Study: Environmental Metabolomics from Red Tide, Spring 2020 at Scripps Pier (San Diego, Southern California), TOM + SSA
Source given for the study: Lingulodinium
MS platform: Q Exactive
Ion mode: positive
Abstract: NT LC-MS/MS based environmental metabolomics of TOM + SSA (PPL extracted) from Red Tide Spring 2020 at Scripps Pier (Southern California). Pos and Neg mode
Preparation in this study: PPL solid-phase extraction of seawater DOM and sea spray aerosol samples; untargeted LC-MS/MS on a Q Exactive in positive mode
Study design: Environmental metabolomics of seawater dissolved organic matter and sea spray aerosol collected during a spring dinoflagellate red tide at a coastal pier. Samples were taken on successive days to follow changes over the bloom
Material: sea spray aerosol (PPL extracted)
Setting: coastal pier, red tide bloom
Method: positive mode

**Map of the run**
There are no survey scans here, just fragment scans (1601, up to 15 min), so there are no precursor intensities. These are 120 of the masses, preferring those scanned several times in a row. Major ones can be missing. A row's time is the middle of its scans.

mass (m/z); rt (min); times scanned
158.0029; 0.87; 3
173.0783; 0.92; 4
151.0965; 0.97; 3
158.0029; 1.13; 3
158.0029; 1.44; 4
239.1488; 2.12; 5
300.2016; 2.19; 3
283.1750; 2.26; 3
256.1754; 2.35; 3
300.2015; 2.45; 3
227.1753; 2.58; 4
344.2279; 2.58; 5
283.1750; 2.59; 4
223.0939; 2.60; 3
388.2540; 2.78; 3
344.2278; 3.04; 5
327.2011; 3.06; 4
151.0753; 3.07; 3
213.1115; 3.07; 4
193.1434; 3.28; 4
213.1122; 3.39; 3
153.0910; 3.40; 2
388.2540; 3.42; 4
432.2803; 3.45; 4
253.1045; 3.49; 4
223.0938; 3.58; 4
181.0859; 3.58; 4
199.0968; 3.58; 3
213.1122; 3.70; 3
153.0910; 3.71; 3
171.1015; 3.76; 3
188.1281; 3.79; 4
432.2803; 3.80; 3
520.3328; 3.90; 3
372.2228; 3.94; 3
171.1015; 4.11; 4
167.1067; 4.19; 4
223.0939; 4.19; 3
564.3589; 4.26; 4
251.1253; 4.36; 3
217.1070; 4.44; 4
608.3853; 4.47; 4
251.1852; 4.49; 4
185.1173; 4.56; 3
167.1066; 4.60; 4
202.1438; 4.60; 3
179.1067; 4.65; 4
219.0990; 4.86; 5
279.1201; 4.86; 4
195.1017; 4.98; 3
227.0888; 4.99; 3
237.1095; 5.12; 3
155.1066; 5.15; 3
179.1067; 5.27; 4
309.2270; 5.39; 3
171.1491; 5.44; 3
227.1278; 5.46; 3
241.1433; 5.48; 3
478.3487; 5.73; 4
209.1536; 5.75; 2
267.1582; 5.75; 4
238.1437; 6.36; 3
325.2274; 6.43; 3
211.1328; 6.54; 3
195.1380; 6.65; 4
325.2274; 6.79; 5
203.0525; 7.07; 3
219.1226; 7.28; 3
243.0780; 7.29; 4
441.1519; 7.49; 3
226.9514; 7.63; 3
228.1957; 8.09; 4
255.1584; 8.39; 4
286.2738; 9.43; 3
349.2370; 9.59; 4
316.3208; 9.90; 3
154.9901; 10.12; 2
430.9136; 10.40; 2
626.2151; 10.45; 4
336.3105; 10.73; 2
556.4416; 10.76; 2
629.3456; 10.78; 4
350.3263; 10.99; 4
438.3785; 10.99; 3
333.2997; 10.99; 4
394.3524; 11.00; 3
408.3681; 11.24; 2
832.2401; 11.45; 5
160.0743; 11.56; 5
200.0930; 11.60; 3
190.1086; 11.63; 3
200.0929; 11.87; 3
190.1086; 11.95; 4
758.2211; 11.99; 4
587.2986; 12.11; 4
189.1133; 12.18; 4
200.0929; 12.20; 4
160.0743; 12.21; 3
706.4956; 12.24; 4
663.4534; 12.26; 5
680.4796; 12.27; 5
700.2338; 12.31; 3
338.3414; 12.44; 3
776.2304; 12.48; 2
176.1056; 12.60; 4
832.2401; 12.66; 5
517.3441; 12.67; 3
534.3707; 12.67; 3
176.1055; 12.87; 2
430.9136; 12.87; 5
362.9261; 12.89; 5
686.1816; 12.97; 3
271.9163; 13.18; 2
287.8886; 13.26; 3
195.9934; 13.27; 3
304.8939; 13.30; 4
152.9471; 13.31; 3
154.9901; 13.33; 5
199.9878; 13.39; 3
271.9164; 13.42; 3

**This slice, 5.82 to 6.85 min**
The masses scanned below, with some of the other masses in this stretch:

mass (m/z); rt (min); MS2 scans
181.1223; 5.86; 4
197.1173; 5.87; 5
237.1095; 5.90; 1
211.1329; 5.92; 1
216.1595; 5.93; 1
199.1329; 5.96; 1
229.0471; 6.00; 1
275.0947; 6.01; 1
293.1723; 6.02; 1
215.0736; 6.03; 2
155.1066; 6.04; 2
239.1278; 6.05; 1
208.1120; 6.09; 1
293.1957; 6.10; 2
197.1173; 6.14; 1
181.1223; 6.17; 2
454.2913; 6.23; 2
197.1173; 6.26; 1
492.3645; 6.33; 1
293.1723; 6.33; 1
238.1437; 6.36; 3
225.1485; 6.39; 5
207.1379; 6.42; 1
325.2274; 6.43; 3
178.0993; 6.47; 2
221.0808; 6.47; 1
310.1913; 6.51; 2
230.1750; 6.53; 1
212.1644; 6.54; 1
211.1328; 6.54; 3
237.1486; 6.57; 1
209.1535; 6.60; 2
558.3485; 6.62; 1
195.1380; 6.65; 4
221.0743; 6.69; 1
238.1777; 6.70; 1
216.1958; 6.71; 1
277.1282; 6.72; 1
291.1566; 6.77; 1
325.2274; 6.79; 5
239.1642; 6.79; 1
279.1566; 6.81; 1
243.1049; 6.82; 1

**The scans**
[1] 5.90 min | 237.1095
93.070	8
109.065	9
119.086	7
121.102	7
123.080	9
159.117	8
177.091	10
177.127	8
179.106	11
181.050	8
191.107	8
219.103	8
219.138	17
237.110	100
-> Likely formula C11H18O4 ([M+Na]+, ion C11H18NaO4+). (p = 0.76).
Fragment ions: 93.070 = C7H9+ | 109.065 = C7H9O+ | 119.086 = C9H11+ | 121.102 = C9H13+ | 123.080 = C8H11O+ | 177.091 = C11H13O2+ | 237.110 = C11H18NaO4+ (precursor)

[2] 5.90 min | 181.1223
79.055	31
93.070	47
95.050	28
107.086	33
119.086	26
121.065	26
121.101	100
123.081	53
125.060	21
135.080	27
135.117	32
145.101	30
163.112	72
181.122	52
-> Composition C11H17O2+; not identified further. Possibly formed in the source. (p = 1.00).
Fragment ions: 79.055 = C6H7+ | 93.070 = C7H9+ loss of C4H8O2 | 95.050 = C6H7O+ loss of C5H10O | 107.086 = C8H11+ loss of C3H6O2 | 119.086 = C9H11+ loss of C2H6O2 | 121.065 = C8H9O+ loss of C3H8O | 121.101 = C9H13+ loss of C2H4O2 | 123.081 = C8H11O+ loss of C3H6O | 125.060 = C7H9O2+ loss of C4H8 | 135.080 = C9H11O+ loss of C2H6O | 135.117 = C10H15+ loss of CH2O2 | 145.101 = C11H13+ loss of 2 H2O | 163.112 = C11H15O+ loss of H2O | 181.122 = C11H17O2+ (precursor)

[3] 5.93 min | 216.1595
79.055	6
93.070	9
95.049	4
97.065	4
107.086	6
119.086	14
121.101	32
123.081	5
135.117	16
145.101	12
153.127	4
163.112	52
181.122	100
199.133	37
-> Likely formula C11H18O3 ([M+NH4]+, ion C11H22NO3+). (p = 0.98).
Fragment ions: 79.055 = C6H7+ | 93.070 = C7H9+ | 95.049 = C6H7O+ | 97.065 = C6H9O+ | 107.086 = C8H11+ | 119.086 = C9H11+ | 121.101 = C9H13+ | 123.081 = C8H11O+ | 135.117 = C10H15+ | 145.101 = C11H13+ | 153.127 = C10H17O+ loss of CH5NO2 | 163.112 = C11H15O+ loss of 2 H2O + NH3 | 181.122 = C11H17O2+ loss of H2O + NH3 | 199.133 = C11H19O3+ loss of NH3
Candidates for C11H18O3 [M+NH4]+, with the chance of each: 5-(6-oxoheptyl)oxolan-2-one, CC(=O)CCCCCC1CCC(=O)O1 (0.30) | undecane-2,5,10-trione, CC(=O)CCCCC(=O)CCC(C)=O (0.12) | CC(=O)CCCCC1OC(=O)CC1C (in silico) (0.04) | none of these (0.54)

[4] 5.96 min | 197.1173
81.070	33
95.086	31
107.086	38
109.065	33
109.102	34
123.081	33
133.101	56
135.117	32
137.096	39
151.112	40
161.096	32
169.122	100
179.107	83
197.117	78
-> Composition C11H17O3+; not identified further. (p = 1.00).
Fragment ions: 81.070 = C6H9+ | 95.086 = C7H11+ | 107.086 = C8H11+ loss of C3H6O3 | 109.065 = C7H9O+ loss of C4H8O2 | 109.102 = C8H13+ loss of C3H4O3 | 123.081 = C8H11O+ loss of C3H6O2 | 133.101 = C10H13+ loss of CH2O2 + H2O | 135.117 = C10H15+ loss of CH2O3 | 137.096 = C9H13O+ loss of C2H4O2 | 151.112 = C10H15O+ loss of CH2O2 | 161.096 = C11H13O+ loss of 2 H2O | 169.122 = C10H17O2+ loss of CO | 179.107 = C11H15O2+ loss of H2O | 197.117 = C11H17O3+ (precursor)

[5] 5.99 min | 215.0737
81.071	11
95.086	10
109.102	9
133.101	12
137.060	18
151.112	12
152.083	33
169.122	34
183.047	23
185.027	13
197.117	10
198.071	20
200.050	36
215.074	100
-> Likely formula C10H14O3S ([M+H]+, ion C10H15O3S+). (p = 0.98).
Fragment ions: 81.071 = C6H9+ | 95.086 = C7H11+ | 109.102 = C8H13+ | 133.101 = C10H13+ loss of H2O3S | 137.060 = C8H9O2+ loss of C2H6OS | 151.112 = C10H15O+ loss of O2S | 152.083 = C9H12O2+• | 183.047 = C9H11O2S+ loss of CH4O | 185.027 = C8H9O3S+ loss of C2H6 | 198.071 = C10H14O2S+• | 200.050 = C9H12O3S+• | 215.074 = C10H15O3S+ (precursor)
Candidates for C10H14O3S [M+H]+, with the chance of each: Tolmesoxide, COc1cc(C)c([S+](C)[O-])cc1OC (0.17) | none of these (0.83)

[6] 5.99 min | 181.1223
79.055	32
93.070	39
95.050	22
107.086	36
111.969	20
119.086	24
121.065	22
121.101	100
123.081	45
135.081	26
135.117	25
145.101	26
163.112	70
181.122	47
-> Composition C11H17O2+; not identified further. Possibly formed in the source. (p = 1.00).
Fragment ions: 79.055 = C6H7+ | 93.070 = C7H9+ loss of C4H8O2 | 95.050 = C6H7O+ loss of C5H10O | 107.086 = C8H11+ loss of C3H6O2 | 119.086 = C9H11+ loss of C2H6O2 | 121.065 = C8H9O+ loss of C3H8O | 121.101 = C9H13+ loss of C2H4O2 | 123.081 = C8H11O+ loss of C3H6O | 135.081 = C9H11O+ loss of C2H6O | 135.117 = C10H15+ loss of CH2O2 | 145.101 = C11H13+ loss of 2 H2O | 163.112 = C11H15O+ loss of H2O | 181.122 = C11H17O2+ (precursor)

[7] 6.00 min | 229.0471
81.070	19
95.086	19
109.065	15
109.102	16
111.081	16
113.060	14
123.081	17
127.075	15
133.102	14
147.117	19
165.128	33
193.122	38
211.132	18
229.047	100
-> Fragments with one fitting formula: 109.065 C7H9O+.

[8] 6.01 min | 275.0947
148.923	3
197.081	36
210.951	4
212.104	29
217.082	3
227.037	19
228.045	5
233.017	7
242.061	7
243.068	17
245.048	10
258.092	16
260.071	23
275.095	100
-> Candidate ion formulas, none certain: C12H19O5S+ 0.12. Precursor loses CH4O to 243.068.

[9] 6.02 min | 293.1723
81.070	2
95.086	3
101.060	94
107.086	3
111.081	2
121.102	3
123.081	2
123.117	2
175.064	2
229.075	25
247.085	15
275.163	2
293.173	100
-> Likely formula C15H26O4 ([M+Na]+, ion C15H26NaO4+). A better scan would help confirm this. (p = 0.78).
Fragment ions: 101.060 = C5H9O2+ | 293.173 = C15H26NaO4+ (precursor)

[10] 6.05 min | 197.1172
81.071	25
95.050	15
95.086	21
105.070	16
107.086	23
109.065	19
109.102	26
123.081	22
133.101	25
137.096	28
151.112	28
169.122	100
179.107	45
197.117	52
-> Composition C11H17O3+; not identified further. (p = 0.99).
Fragment ions: 81.071 = C6H9+ | 95.050 = C6H7O+ | 95.086 = C7H11+ | 105.070 = C8H9+ loss of C3H8O3 | 107.086 = C8H11+ loss of C3H6O3 | 109.065 = C7H9O+ loss of C4H8O2 | 109.102 = C8H13+ loss of C3H4O3 | 123.081 = C8H11O+ loss of C3H6O2 | 133.101 = C10H13+ loss of CH2O2 + H2O | 137.096 = C9H13O+ loss of C2H4O2 | 151.112 = C10H15O+ loss of CH2O2 | 169.122 = C10H17O2+ loss of CO | 179.107 = C11H15O2+ loss of H2O | 197.117 = C11H17O3+ (precursor)

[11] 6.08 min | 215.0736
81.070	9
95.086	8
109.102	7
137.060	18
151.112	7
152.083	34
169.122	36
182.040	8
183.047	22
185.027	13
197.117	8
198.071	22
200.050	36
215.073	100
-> Likely formula C10H14O3S ([M+H]+, ion C10H15O3S+). (p = 0.98).
Fragment ions: 81.070 = C6H9+ | 95.086 = C7H11+ | 109.102 = C8H13+ | 137.060 = C8H9O2+ loss of C2H6OS | 151.112 = C10H15O+ loss of O2S | 152.083 = C9H12O2+• | 182.040 = C9H10O2S+• | 183.047 = C9H11O2S+ loss of CH4O | 185.027 = C8H9O3S+ loss of C2H6 | 198.071 = C10H14O2S+• | 200.050 = C9H12O3S+• | 215.073 = C10H15O3S+ (precursor)
Candidates for C10H14O3S [M+H]+, with the chance of each: Tolmesoxide, COc1cc(C)c([S+](C)[O-])cc1OC (0.17) | none of these (0.83)

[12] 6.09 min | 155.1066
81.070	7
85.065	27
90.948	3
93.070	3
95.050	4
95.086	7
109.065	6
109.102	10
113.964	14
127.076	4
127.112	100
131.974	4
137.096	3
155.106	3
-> Composition C9H15O2+; not identified further. (p = 1.00).
Fragment ions: 81.070 = C6H9+ loss of C3H6O2 | 85.065 = C5H9O+ loss of C4H6O | 95.050 = C6H7O+ loss of C3H8O | 95.086 = C7H11+ loss of C2H4O2 | 109.065 = C7H9O+ loss of C2H6O | 109.102 = C8H13+ loss of CH2O2 | 127.112 = C8H15O+ loss of CO | 155.106 = C9H15O2+ (precursor)

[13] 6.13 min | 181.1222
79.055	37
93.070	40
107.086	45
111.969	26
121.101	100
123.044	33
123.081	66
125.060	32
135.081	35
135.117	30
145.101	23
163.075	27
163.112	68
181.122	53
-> Composition C11H17O2+; not identified further. (p = 1.00).
Fragment ions: 79.055 = C6H7+ | 93.070 = C7H9+ loss of C4H8O2 | 107.086 = C8H11+ loss of C3H6O2 | 121.101 = C9H13+ loss of C2H4O2 | 123.044 = C7H7O2+ loss of C4H10 | 123.081 = C8H11O+ loss of C3H6O | 125.060 = C7H9O2+ loss of C4H8 | 135.081 = C9H11O+ loss of C2H6O | 135.117 = C10H15+ loss of CH2O2 | 145.101 = C11H13+ loss of 2 H2O | 163.112 = C11H15O+ loss of H2O | 181.122 = C11H17O2+ (precursor)

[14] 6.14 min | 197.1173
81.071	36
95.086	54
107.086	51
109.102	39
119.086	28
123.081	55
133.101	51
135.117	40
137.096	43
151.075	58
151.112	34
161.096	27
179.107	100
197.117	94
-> Composition C11H17O3+; not identified further. (p = 1.00).
Fragment ions: 81.071 = C6H9+ | 95.086 = C7H11+ | 107.086 = C8H11+ loss of C3H6O3 | 109.102 = C8H13+ loss of C3H4O3 | 119.086 = C9H11+ loss of C2H6O3 | 123.081 = C8H11O+ loss of C3H6O2 | 133.101 = C10H13+ loss of CH2O2 + H2O | 135.117 = C10H15+ loss of CH2O3 | 137.096 = C9H13O+ loss of C2H4O2 | 151.075 = C9H11O2+ loss of C2H6O | 151.112 = C10H15O+ loss of CH2O2 | 161.096 = C11H13O+ loss of 2 H2O | 179.107 = C11H15O2+ loss of H2O | 197.117 = C11H17O3+ (precursor)

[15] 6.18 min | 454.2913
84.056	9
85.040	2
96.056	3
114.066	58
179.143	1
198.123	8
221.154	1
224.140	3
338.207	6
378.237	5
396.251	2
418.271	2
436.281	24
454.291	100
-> Likely formula C23H39N3O6 ([M+H]+, ion C23H40N3O6+). (p = 0.77).
Fragment ions: 84.056 = C3H6N3+ | 96.056 = C4H6N3+ | 114.066 = C4H8N3O+ | 198.123 = C9H16N3O2+ | 224.140 = C11H18N3O2+ | 338.207 = C17H28N3O4+ | 396.251 = C20H34N3O5+ loss of C3H6O | 436.281 = C23H38N3O5+ loss of H2O | 454.291 = C23H40N3O6+ (precursor)

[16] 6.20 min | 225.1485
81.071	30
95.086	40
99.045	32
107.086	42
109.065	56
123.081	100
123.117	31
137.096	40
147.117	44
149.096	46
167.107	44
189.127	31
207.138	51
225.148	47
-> Likely formula C13H20O3 ([M+H]+, ion C13H21O3+). (p = 0.87).
Fragment ions: 81.071 = C6H9+ | 95.086 = C7H11+ | 99.045 = C5H7O2+ | 107.086 = C8H11+ | 109.065 = C7H9O+ | 123.081 = C8H11O+ | 123.117 = C9H15+ | 137.096 = C9H13O+ loss of C4H8O2 | 147.117 = C11H15+ loss of C2H6O3 | 149.096 = C10H13O+ loss of C3H8O2 | 167.107 = C10H15O2+ loss of C3H6O | 189.127 = C13H17O+ loss of 2 H2O | 207.138 = C13H19O2+ loss of H2O | 225.148 = C13H21O3+ (precursor)

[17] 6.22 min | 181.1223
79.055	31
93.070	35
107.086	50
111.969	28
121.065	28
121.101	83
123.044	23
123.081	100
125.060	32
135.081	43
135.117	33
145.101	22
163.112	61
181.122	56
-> Likely formula C11H16O2 ([M+H]+, ion C11H17O2+). (p = 0.72).
Fragment ions: 79.055 = C6H7+ | 93.070 = C7H9+ loss of C4H8O2 | 107.086 = C8H11+ loss of C3H6O2 | 121.065 = C8H9O+ loss of C3H8O | 121.101 = C9H13+ loss of C2H4O2 | 123.044 = C7H7O2+ loss of C4H10 | 123.081 = C8H11O+ loss of C3H6O | 125.060 = C7H9O2+ loss of C4H8 | 135.081 = C9H11O+ loss of C2H6O | 135.117 = C10H15+ loss of CH2O2 | 145.101 = C11H13+ loss of 2 H2O | 163.112 = C11H15O+ loss of H2O | 181.122 = C11H17O2+ (precursor)

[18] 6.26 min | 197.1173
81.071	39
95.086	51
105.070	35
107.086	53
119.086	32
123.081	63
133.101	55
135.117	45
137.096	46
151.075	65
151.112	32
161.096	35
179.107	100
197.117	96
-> Composition C11H17O3+; not identified further. (p = 1.00).
Fragment ions: 81.071 = C6H9+ | 95.086 = C7H11+ | 105.070 = C8H9+ loss of C3H8O3 | 107.086 = C8H11+ loss of C3H6O3 | 119.086 = C9H11+ loss of C2H6O3 | 123.081 = C8H11O+ loss of C3H6O2 | 133.101 = C10H13+ loss of CH2O2 + H2O | 135.117 = C10H15+ loss of CH2O3 | 137.096 = C9H13O+ loss of C2H4O2 | 151.075 = C9H11O2+ loss of C2H6O | 151.112 = C10H15O+ loss of CH2O2 | 161.096 = C11H13O+ loss of 2 H2O | 179.107 = C11H15O2+ loss of H2O | 197.117 = C11H17O3+ (precursor)

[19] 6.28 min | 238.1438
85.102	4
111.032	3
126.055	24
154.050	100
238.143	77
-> Likely formula C13H19NO3 ([M+H]+, ion C13H20NO3+). (p = 0.99).
Fragment ions: 126.055 = C6H8NO2+ | 154.050 = C7H8NO3+ loss of C6H12 | 238.143 = C13H20NO3+ (precursor)

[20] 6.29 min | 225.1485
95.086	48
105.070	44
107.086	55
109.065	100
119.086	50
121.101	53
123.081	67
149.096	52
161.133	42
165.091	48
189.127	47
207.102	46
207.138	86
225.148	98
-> Likely formula C13H20O3 ([M+H]+, ion C13H21O3+). (p = 0.90).
Fragment ions: 95.086 = C7H11+ | 105.070 = C8H9+ | 107.086 = C8H11+ | 109.065 = C7H9O+ | 119.086 = C9H11+ | 121.101 = C9H13+ | 123.081 = C8H11O+ | 149.096 = C10H13O+ loss of C3H8O2 | 161.133 = C12H17+ loss of CH2O2 + H2O | 165.091 = C10H13O2+ loss of C3H8O | 189.127 = C13H17O+ loss of 2 H2O | 207.138 = C13H19O2+ loss of H2O | 225.148 = C13H21O3+ (precursor)

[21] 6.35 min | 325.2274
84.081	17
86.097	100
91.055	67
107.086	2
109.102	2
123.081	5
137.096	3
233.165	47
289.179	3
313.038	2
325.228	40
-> Denatonium, C21H29N2O, [M]+, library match (level 2). SMILES CC[N+](CC)(CC(=O)Nc1c(C)cccc1C)Cc1ccccc1.
Fragment ions: 84.081 = C5H10N+ | 86.097 = C5H12N+ | 91.055 = C7H7+ benzyl/tropylium | 233.165 = C14H21N2O+ loss of C7H8 | 325.228 = C21H29N2O+ (precursor)

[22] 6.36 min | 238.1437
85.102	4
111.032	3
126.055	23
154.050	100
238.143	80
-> Likely formula C13H19NO3 ([M+H]+, ion C13H20NO3+). (p = 0.99).
Fragment ions: 126.055 = C6H8NO2+ | 154.050 = C7H8NO3+ loss of C6H12 | 238.143 = C13H20NO3+ (precursor)

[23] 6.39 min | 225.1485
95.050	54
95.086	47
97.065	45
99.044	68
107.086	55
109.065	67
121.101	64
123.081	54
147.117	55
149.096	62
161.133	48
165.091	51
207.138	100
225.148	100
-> Likely formula C13H20O3 ([M+H]+, ion C13H21O3+). (p = 0.77).
Fragment ions: 95.050 = C6H7O+ | 95.086 = C7H11+ | 97.065 = C6H9O+ | 99.044 = C5H7O2+ | 107.086 = C8H11+ | 109.065 = C7H9O+ | 121.101 = C9H13+ | 123.081 = C8H11O+ | 147.117 = C11H15+ loss of C2H6O3 | 149.096 = C10H13O+ loss of C3H8O2 | 161.133 = C12H17+ loss of CH2O2 + H2O | 165.091 = C10H13O2+ loss of C3H8O | 207.138 = C13H19O2+ loss of H2O | 225.148 = C13H21O3+ (precursor)

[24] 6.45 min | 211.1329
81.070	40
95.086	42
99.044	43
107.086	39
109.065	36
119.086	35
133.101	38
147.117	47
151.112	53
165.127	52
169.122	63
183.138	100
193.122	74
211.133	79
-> Likely formula C12H18O3 ([M+H]+, ion C12H19O3+). (p = 0.77).
Fragment ions: 81.070 = C6H9+ | 95.086 = C7H11+ | 99.044 = C5H7O2+ | 107.086 = C8H11+ | 109.065 = C7H9O+ | 119.086 = C9H11+ loss of C3H8O3 | 133.101 = C10H13+ loss of C2H6O3 | 147.117 = C11H15+ loss of CH2O2 + H2O | 151.112 = C10H15O+ loss of C2H4O2 | 165.127 = C11H17O+ loss of CH2O2 | 169.122 = C10H17O2+ loss of C2H2O | 183.138 = C11H19O2+ loss of CO | 193.122 = C12H17O2+ loss of H2O | 211.133 = C12H19O3+ (precursor)

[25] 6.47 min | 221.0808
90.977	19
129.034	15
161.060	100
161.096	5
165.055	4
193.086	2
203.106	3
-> Composition C12H13O4+; not identified further. (p = 1.00).
Fragment ions: 129.034 = C9H5O+ loss of C3H8O3 | 161.060 = C10H9O2+ loss of C2H4O2 | 165.055 = C9H9O3+ loss of C3H4O
Candidates for C12H12O4 [M+H]+, with the chance of each: dimethyl cubane-1,4-dicarboxylate, COC(=O)C12C3C4C1C1C2C3C41C(=O)OC (0.14) | none of these (0.86)

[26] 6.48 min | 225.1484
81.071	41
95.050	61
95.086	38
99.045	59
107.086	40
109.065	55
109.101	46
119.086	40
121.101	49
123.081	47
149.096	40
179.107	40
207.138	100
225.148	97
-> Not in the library, but it fragments like 7-methylidene-10-oxo-4-propan-2-ylundec-5-enoic acid (C=C(C=CC(CCC(=O)O)C(C)C)CCC(C)=O) offset by -28.0313 = -C2H4. That gives C13H20O3 ([M+H]+). The scaffold is a hypothesis.
Fragment ions: 81.071 = C6H9+ | 95.050 = C6H7O+ | 95.086 = C7H11+ | 99.045 = C5H7O2+ | 107.086 = C8H11+ | 109.065 = C7H9O+ | 109.101 = C8H13+ | 119.086 = C9H11+ | 121.101 = C9H13+ | 123.081 = C8H11O+ | 149.096 = C10H13O+ loss of C3H8O2 | 179.107 = C11H15O2+ loss of C2H6O | 207.138 = C13H19O2+ loss of H2O | 225.148 = C13H21O3+ (precursor)

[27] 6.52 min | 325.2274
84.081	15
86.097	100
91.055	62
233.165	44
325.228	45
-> [M]+, C21H29N2O, CC[N+](CC)(CC(=O)Nc1c(C)cccc1C)Cc1ccccc1, Denatonium [level 2].
Fragment ions: 84.081 = C5H10N+ | 86.097 = C5H12N+ | 91.055 = C7H7+ benzyl/tropylium | 233.165 = C14H21N2O+ loss of C7H8 | 325.228 = C21H29N2O+ (precursor)

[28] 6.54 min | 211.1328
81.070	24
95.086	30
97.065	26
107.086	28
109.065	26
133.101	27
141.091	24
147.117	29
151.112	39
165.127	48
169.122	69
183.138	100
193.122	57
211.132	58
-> Composition C12H19O3+; not identified further. (p = 1.00).
Fragment ions: 81.070 = C6H9+ | 95.086 = C7H11+ | 97.065 = C6H9O+ | 107.086 = C8H11+ | 109.065 = C7H9O+ | 133.101 = C10H13+ loss of C2H6O3 | 141.091 = C8H13O2+ loss of C4H6O | 147.117 = C11H15+ loss of CH2O2 + H2O | 151.112 = C10H15O+ loss of C2H4O2 | 165.127 = C11H17O+ loss of CH2O2 | 169.122 = C10H17O2+ loss of C2H2O | 183.138 = C11H19O2+ loss of CO | 193.122 = C12H17O2+ loss of H2O | 211.132 = C12H19O3+ (precursor)

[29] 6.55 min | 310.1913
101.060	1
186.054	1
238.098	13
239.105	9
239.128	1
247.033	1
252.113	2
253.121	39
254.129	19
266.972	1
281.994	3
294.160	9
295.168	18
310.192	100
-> Likely formula C19H23N3O ([M+H]+, ion C19H24N3O+). (p = 0.89).
Fragment ions: 238.098 = C14H12N3O+ loss of C5H12 | 239.105 = C14H13N3O+• | 253.121 = C15H15N3O+• | 254.129 = C15H16N3O+ loss of C4H8 | 295.168 = C18H21N3O+• | 310.192 = C19H24N3O+ (precursor)

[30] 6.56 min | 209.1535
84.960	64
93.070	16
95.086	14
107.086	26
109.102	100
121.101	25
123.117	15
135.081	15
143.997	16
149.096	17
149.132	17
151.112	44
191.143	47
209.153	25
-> Composition C13H21O2+; not identified further. (p = 1.00).
Fragment ions: 93.070 = C7H9+ | 95.086 = C7H11+ | 107.086 = C8H11+ | 109.102 = C8H13+ | 121.101 = C9H13+ loss of C4H8O2 | 123.117 = C9H15+ loss of C4H6O2 | 135.081 = C9H11O+ loss of C4H10O | 149.096 = C10H13O+ loss of C3H8O | 149.132 = C11H17+ loss of C2H4O2 | 151.112 = C10H15O+ loss of C3H6O | 191.143 = C13H19O+ loss of H2O | 209.153 = C13H21O2+ (precursor)

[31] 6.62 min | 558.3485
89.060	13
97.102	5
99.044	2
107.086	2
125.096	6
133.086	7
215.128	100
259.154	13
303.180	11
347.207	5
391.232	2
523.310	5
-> Likely formula C25H48O12 ([M+NH4]+, ion C25H52NO12+). (p = 1.00).
Fragment ions: 89.060 = C4H9O2+ | 97.102 = C7H13+ | 125.096 = C8H13O+ | 133.086 = C6H13O3+ | 215.128 = C11H19O4+ | 259.154 = C13H23O5+ | 303.180 = C15H27O6+
Candidates for C25H48O12 [M+NH4]+, with the chance of each: O=C(O)CCCCCCCC(=O)OCCOCCOCCOCCOCCOCCOCCOCCO (in silico) (0.13) | O=C(CCCCCCCC(=O)OCCOCCOCCOCCO)OCCOCCOCCOCCO (in silico) (0.09) | none of these (0.78)

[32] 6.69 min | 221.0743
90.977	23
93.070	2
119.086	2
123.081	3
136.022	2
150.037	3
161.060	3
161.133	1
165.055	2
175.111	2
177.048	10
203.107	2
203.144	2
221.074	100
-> Ion formula probably C11H13N2OS+. This spectrum alone may not be enough to confirm it.

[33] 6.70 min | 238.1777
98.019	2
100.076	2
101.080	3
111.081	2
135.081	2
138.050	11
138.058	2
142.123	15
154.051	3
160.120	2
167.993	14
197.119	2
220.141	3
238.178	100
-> Composition C12H25NNaO2+; not identified further. Another ion of the same compound would help confirm this.

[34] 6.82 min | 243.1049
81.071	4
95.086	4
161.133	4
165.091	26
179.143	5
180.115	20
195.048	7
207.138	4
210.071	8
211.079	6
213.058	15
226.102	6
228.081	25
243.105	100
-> Likely formula C12H18O3S ([M+H]+, ion C12H19O3S+). (p = 0.98).
Fragment ions: 81.071 = C6H9+ | 95.086 = C7H11+ | 161.133 = C12H17+ loss of H2O3S | 165.091 = C10H13O2+ loss of C2H6OS | 179.143 = C12H19O+ loss of O2S | 180.115 = C11H16O2+• | 195.048 = C10H11O2S+ | 210.071 = C11H14O2S+• | 211.079 = C11H15O2S+ loss of CH4O | 213.058 = C10H13O3S+ loss of C2H6 | 226.102 = C12H18O2S+• | 228.081 = C11H16O3S+• | 243.105 = C12H19O3S+ (precursor)

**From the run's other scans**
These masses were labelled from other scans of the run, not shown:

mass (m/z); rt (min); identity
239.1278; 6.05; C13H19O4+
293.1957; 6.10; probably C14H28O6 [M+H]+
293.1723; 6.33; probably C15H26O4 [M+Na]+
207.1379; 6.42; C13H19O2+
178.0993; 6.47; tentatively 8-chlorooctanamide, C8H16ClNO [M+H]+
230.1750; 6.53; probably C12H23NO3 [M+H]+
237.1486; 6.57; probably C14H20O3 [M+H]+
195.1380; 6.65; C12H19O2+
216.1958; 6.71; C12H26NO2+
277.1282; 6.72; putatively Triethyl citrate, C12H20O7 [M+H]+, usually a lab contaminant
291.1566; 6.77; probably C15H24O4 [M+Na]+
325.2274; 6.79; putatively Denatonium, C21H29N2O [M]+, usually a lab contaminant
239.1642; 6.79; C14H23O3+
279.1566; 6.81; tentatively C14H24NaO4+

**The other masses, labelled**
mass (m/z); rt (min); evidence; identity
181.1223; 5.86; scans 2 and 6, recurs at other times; C11H17O2+ (perhaps background, or a peak's tail)
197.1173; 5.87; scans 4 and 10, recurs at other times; C11H17O3+ (perhaps background, or a peak's tail)
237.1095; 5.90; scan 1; probably C11H18O4 [M+Na]+
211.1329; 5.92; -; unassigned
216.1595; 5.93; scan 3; probably C11H18O3 [M+NH4]+
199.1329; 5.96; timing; probably [M+H]+ of the molecule that gives 216.1595 (C11H18O3)
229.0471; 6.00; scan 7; unassigned
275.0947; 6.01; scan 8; unassigned
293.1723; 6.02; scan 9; probably C15H26O4 [M+Na]+
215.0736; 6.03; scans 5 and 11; probably C10H14O3S [M+H]+
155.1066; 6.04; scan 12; C9H15O2+
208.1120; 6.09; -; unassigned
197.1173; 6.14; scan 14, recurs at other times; C11H17O3+ (perhaps background, or a peak's tail)
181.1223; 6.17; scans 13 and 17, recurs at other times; probably C11H16O2 [M+H]+ (perhaps background, or a peak's tail)
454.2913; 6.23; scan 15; probably C23H39N3O6 [M+H]+
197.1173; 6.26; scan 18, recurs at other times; C11H17O3+ (perhaps background, or a peak's tail)
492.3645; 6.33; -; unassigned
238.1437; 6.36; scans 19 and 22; probably C13H19NO3 [M+H]+
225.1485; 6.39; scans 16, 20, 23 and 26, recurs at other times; probably C13H20O3 [M+H]+ (perhaps background, or a peak's tail)
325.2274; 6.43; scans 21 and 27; putatively Denatonium, C21H29N2O [M]+, usually a lab contaminant
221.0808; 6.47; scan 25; C12H13O4+
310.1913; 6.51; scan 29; probably C19H23N3O [M+H]+
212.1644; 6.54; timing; probably [M+H-H2O]+ of the molecule that gives 230.1750 (C12H23NO3)
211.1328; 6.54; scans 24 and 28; probably C12H18O3 [M+H]+
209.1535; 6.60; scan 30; C13H21O2+
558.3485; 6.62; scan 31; probably C25H48O12 [M+NH4]+
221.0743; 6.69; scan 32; tentatively C11H13N2OS+
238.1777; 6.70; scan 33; probably C12H25NNaO2+
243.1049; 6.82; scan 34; probably C12H18O3S [M+H]+

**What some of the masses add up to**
- At 5.93 min, 2 masses probably come from one molecule, C11H18O3: 216.1595 [M+NH4]+ and 199.1329 [M+H]+.
- At 6.53 min, 2 masses probably come from one molecule, C12H23NO3: 230.1750 [M+H]+ and 212.1644 [M+H-H2O]+.